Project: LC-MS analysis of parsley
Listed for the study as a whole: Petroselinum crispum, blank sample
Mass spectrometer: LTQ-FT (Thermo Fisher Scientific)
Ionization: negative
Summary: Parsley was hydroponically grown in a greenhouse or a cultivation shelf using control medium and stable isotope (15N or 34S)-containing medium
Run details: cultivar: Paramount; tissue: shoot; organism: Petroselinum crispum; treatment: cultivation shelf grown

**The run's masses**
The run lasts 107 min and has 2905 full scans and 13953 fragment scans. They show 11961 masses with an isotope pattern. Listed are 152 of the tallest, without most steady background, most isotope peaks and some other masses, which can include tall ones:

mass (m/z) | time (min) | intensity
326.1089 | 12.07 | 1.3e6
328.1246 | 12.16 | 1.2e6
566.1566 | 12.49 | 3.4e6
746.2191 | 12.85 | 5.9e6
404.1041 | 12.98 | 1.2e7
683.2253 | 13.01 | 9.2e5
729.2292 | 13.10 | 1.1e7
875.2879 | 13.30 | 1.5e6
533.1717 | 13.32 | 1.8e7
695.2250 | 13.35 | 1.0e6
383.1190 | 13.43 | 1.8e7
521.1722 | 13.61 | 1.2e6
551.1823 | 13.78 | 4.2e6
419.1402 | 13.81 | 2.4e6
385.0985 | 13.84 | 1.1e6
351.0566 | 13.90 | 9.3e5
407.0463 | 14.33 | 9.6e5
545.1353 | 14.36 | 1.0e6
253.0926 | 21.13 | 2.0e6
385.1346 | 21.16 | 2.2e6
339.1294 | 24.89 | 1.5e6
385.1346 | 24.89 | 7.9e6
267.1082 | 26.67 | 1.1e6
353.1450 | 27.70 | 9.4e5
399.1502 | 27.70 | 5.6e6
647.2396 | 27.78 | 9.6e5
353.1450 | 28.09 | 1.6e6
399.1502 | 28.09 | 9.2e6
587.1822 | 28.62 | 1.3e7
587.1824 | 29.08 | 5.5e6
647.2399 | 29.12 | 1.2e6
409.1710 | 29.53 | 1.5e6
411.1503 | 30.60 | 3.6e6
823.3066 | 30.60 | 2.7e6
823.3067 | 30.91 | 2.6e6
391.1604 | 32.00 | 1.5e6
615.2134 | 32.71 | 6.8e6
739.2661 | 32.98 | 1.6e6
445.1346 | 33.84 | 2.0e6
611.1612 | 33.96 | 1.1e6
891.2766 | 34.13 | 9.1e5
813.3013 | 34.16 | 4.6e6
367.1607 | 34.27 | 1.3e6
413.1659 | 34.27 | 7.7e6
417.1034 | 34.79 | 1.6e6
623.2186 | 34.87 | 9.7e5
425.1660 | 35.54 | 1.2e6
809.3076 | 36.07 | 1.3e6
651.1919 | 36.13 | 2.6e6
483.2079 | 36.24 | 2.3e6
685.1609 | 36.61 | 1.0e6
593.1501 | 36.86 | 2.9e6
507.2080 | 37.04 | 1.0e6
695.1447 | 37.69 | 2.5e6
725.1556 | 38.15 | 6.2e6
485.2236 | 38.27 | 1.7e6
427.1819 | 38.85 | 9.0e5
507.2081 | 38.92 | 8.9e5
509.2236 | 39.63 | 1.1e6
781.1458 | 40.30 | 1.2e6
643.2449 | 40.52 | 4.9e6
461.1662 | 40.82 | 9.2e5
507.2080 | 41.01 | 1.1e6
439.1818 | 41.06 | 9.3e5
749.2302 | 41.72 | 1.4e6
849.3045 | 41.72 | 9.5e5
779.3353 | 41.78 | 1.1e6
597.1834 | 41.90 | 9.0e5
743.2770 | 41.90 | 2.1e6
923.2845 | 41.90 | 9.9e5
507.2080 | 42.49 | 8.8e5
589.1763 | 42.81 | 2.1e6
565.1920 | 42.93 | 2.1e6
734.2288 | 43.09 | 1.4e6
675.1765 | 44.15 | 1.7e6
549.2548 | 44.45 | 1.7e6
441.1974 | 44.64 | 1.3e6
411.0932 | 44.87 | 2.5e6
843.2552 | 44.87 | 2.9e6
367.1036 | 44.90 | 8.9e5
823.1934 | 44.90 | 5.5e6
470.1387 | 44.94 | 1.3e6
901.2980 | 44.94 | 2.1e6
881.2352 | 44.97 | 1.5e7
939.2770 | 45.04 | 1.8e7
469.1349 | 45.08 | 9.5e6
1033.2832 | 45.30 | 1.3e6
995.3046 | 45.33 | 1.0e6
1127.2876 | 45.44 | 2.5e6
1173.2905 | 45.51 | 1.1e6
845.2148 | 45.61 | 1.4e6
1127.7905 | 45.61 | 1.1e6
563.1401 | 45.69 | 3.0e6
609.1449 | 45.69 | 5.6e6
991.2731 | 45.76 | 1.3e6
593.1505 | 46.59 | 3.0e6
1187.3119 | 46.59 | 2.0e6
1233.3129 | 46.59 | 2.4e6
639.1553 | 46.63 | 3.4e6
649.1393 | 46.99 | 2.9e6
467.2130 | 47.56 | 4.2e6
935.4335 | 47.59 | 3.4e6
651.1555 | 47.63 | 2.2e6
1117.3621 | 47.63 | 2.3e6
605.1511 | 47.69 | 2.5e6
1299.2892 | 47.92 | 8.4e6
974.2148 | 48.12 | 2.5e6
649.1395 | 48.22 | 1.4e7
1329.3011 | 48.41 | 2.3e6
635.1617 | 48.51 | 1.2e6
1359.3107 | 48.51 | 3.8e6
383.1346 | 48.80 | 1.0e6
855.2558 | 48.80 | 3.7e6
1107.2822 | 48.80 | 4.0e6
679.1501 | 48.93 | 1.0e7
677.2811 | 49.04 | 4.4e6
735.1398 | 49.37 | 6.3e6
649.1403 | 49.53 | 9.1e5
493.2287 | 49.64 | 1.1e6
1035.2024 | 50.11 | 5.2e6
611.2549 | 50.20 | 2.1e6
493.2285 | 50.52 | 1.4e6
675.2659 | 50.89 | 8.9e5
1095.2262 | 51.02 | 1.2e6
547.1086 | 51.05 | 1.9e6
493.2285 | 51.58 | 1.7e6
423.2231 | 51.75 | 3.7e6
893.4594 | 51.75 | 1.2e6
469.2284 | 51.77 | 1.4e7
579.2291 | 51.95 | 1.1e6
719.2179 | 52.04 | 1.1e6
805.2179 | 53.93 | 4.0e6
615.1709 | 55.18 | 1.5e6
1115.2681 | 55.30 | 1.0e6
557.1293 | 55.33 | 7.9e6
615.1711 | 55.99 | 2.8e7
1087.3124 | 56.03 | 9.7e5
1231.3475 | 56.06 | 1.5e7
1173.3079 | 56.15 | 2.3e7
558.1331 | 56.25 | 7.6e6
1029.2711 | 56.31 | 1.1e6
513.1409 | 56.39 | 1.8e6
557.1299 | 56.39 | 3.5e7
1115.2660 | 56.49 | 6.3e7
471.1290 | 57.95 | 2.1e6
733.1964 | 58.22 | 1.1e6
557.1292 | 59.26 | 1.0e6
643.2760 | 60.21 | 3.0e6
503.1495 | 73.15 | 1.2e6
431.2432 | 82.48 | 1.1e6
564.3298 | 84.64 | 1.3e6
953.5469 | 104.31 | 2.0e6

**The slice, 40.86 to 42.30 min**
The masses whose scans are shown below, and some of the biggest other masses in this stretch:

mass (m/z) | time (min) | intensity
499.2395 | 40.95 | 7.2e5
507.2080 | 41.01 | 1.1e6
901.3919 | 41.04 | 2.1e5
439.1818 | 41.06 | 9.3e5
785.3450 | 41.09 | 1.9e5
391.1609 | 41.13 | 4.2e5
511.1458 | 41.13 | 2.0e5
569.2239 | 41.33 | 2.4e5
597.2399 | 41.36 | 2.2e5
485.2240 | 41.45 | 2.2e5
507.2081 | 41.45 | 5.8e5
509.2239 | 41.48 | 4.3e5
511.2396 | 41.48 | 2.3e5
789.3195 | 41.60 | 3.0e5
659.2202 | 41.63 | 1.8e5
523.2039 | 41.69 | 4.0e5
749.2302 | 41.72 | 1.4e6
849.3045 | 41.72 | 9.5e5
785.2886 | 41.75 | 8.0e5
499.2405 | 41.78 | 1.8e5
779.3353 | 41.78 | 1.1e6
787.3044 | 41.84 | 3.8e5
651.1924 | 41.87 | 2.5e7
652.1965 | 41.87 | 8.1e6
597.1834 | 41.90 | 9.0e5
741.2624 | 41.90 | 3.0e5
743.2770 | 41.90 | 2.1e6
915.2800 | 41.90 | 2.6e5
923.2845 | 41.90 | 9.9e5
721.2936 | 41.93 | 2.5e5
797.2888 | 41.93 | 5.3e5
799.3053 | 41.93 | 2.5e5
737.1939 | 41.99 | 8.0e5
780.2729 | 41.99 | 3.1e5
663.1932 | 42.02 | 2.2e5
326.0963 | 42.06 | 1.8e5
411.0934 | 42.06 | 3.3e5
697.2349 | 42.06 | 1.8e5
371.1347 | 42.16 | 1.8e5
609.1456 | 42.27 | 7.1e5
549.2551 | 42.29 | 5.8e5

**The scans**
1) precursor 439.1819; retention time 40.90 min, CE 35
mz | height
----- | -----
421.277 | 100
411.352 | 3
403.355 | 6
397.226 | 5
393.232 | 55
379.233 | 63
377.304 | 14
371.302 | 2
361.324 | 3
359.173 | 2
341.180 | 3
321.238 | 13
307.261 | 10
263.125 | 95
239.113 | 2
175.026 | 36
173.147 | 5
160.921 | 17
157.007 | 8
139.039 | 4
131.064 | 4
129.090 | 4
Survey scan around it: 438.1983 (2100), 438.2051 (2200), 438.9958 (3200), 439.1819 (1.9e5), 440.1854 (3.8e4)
Best ion formula, uncertain: C18H31O12-. Some main peaks are unassigned, so the spectrum may be mixed.

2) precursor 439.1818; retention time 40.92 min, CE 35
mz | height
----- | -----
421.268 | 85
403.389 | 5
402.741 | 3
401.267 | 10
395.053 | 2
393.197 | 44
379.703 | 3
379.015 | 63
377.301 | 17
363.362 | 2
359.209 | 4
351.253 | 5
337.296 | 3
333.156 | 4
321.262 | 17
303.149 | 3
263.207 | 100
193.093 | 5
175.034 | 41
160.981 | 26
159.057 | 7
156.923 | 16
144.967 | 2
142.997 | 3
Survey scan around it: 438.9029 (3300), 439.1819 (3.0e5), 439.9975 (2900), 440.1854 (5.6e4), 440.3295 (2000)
Best ion formula, uncertain: C18H31O12-. A better scan would help confirm this. Some main peaks are unassigned, so the spectrum may be mixed.

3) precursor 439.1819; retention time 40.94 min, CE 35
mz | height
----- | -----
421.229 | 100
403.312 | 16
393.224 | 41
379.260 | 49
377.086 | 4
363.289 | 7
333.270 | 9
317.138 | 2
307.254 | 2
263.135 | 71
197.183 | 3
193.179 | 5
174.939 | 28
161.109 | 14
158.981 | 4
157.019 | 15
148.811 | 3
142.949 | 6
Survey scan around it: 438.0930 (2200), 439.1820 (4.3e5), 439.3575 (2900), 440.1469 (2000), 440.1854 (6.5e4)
Best ion formula, uncertain: C18H31O12-. A better scan would help confirm this. Some main peaks are unassigned, so the spectrum may be mixed.

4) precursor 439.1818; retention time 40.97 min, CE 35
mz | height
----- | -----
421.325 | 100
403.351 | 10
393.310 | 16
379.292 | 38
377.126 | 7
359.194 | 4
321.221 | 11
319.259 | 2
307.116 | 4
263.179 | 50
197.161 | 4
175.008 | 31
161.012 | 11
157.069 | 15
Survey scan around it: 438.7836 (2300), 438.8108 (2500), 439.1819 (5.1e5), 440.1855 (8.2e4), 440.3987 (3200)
Best ion formula, uncertain: C18H31O12-. A better scan would help confirm this. Some main peaks are unassigned, so the spectrum may be mixed.

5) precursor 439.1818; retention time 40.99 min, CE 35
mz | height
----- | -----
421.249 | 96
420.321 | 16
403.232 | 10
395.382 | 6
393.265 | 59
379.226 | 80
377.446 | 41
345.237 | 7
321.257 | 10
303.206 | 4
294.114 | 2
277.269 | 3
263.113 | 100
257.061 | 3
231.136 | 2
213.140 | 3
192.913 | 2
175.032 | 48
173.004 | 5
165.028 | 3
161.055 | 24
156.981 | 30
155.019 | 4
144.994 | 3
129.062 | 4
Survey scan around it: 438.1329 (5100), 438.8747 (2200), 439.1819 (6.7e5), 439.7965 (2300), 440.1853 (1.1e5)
Best ion formula, uncertain: C18H31O12-. Some main peaks are unassigned, so the spectrum may be mixed.

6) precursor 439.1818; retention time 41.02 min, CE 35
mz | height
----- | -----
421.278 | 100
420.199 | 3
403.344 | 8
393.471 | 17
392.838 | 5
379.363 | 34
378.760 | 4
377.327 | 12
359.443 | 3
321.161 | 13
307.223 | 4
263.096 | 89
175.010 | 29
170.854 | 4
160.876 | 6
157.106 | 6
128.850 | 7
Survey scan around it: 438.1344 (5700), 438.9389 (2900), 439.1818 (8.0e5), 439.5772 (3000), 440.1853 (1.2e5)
Best ion formula, uncertain: C18H31O12-. A better scan would help confirm this. Some main peaks are unassigned, so the spectrum may be mixed.

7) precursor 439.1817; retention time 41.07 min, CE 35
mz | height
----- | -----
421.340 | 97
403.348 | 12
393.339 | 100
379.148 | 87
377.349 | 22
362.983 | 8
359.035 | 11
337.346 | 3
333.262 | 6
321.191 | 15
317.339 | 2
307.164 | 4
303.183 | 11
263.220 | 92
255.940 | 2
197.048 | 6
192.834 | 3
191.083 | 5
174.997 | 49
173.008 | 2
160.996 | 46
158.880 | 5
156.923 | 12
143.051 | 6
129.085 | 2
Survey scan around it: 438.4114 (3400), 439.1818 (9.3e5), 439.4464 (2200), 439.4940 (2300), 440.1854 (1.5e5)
The ion is C18H31O12-. A better scan would help confirm this. Some main peaks are unassigned, so the spectrum may be mixed.

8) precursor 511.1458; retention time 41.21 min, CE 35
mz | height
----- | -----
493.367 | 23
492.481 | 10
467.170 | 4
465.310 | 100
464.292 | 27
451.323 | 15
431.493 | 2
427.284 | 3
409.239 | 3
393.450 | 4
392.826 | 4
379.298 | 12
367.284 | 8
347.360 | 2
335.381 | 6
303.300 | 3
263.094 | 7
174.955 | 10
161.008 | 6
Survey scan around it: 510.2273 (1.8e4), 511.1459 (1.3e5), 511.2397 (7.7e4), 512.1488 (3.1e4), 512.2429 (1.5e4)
Best ion formula, uncertain: C23H27O13-. Some main peaks are unassigned, so the spectrum may be mixed.

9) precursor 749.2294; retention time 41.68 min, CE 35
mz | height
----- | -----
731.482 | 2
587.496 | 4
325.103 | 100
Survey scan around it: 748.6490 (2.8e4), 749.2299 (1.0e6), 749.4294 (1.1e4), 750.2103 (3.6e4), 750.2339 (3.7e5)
Tentative formulas, best first: C35H41O18- 0.89. If right, neutral C35H42O18, [M-H]-.

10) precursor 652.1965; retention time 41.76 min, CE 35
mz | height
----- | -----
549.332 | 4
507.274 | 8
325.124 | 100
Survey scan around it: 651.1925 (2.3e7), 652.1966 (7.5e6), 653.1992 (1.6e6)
Best ion formula, uncertain: C30H35O16-. What was isolated is the M+1 isotope of that ion.

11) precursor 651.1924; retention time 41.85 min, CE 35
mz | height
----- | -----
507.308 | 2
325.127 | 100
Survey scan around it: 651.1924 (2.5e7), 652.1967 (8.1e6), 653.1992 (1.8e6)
Best ion formula, uncertain: C30H35O16-. A better scan would help confirm this.

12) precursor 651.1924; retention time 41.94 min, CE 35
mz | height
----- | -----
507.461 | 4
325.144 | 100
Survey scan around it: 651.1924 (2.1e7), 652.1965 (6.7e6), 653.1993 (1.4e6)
The ion is C30H35O16-.
Peak formulas, by exact mass:
325.144: C20H21O4-

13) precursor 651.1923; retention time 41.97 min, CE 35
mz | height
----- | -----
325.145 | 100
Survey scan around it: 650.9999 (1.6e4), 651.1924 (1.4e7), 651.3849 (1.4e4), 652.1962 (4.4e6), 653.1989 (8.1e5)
The ion is C30H35O16-.
Peak formulas, by exact mass:
325.145: C20H21O4-

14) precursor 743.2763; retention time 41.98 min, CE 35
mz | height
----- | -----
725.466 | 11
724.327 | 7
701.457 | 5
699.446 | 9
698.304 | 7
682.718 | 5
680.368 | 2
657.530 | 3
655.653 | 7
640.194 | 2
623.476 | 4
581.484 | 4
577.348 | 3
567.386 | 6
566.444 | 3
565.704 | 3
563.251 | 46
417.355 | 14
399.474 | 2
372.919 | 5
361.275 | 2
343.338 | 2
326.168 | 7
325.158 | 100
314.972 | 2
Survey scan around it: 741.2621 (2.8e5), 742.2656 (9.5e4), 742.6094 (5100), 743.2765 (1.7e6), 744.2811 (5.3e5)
Best ion formula, uncertain: C34H47O18-. A better scan would help confirm this.

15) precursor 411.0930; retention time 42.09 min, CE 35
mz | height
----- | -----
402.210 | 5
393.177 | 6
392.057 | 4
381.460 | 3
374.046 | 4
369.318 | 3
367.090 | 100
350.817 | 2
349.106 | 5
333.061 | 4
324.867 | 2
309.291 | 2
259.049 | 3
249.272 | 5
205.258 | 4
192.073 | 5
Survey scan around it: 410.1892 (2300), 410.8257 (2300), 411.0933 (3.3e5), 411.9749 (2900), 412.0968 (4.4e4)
Tentative formulas, best first: C12H20N4O10P- 0.10.

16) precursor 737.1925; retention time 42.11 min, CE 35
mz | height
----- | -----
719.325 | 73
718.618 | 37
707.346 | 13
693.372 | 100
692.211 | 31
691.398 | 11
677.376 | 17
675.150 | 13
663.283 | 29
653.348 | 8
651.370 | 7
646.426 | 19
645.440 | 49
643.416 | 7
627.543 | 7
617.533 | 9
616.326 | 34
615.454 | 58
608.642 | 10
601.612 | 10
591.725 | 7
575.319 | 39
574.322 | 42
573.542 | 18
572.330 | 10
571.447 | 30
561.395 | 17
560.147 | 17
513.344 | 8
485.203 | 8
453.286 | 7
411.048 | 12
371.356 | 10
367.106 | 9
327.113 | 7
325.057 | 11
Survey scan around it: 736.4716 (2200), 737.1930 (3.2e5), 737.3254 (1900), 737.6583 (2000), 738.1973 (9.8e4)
Best ion formula, uncertain: C33H37O19-. Some main peaks are unassigned, so the spectrum may be mixed.

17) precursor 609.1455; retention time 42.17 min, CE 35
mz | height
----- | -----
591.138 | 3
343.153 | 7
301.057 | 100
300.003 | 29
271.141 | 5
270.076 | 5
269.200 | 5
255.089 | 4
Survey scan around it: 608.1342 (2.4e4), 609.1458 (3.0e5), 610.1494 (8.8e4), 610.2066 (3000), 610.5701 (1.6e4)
The ion is C27H29O16-.
Peak formulas, by exact mass:
301.057: C12H13O9-

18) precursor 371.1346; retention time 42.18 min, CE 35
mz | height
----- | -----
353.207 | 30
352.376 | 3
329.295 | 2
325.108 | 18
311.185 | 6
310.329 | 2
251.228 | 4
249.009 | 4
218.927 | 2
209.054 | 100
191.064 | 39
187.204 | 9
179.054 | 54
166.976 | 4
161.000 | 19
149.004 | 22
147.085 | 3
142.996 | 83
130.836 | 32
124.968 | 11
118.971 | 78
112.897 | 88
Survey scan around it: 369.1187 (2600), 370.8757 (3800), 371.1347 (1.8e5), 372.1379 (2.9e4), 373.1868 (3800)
Best ion formula, uncertain: C17H23O9-. A better scan would help confirm this. Some main peaks are unassigned, so the spectrum may be mixed.

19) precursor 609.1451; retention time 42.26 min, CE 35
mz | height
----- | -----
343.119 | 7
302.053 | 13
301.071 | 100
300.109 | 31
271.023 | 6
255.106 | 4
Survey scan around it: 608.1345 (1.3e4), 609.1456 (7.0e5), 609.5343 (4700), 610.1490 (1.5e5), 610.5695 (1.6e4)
Best ion formula, uncertain: C27H29O16-.
Peak formulas, by exact mass:
301.071: C16H13O6-
343.119: C19H19O6-

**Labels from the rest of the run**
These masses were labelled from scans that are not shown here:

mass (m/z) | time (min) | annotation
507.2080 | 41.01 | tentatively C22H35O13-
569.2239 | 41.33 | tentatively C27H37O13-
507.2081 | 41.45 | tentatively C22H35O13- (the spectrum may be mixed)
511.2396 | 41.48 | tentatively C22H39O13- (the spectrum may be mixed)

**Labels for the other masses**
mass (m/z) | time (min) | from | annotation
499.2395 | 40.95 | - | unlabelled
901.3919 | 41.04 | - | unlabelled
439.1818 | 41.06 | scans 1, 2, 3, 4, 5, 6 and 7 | tentatively C18H31O12- (the spectrum may be mixed)
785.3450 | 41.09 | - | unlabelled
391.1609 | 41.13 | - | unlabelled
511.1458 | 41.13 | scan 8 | tentatively C23H27O13- (the spectrum may be mixed)
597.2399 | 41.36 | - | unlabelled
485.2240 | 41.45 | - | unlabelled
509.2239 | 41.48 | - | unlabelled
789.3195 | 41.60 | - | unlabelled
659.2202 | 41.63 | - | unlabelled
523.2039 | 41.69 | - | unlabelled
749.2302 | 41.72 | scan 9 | unlabelled
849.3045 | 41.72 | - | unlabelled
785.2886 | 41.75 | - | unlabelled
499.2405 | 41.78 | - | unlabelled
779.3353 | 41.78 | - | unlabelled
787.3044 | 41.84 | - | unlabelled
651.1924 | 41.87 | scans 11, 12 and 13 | tentatively C30H35O16-
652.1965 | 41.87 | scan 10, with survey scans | probably an isotope peak of 651.1924
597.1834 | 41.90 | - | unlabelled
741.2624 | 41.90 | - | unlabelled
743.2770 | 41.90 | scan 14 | tentatively C34H47O18-
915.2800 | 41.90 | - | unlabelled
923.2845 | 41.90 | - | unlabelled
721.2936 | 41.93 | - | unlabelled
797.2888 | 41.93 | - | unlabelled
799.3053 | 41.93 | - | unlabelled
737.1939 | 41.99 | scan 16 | tentatively C33H37O19- (the spectrum may be mixed)
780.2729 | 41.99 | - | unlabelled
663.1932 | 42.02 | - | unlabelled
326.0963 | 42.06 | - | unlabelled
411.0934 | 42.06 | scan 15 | unlabelled
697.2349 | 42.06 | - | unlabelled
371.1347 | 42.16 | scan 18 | tentatively C17H23O9- (the spectrum may be mixed)
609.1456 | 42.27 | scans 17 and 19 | C27H29O16-
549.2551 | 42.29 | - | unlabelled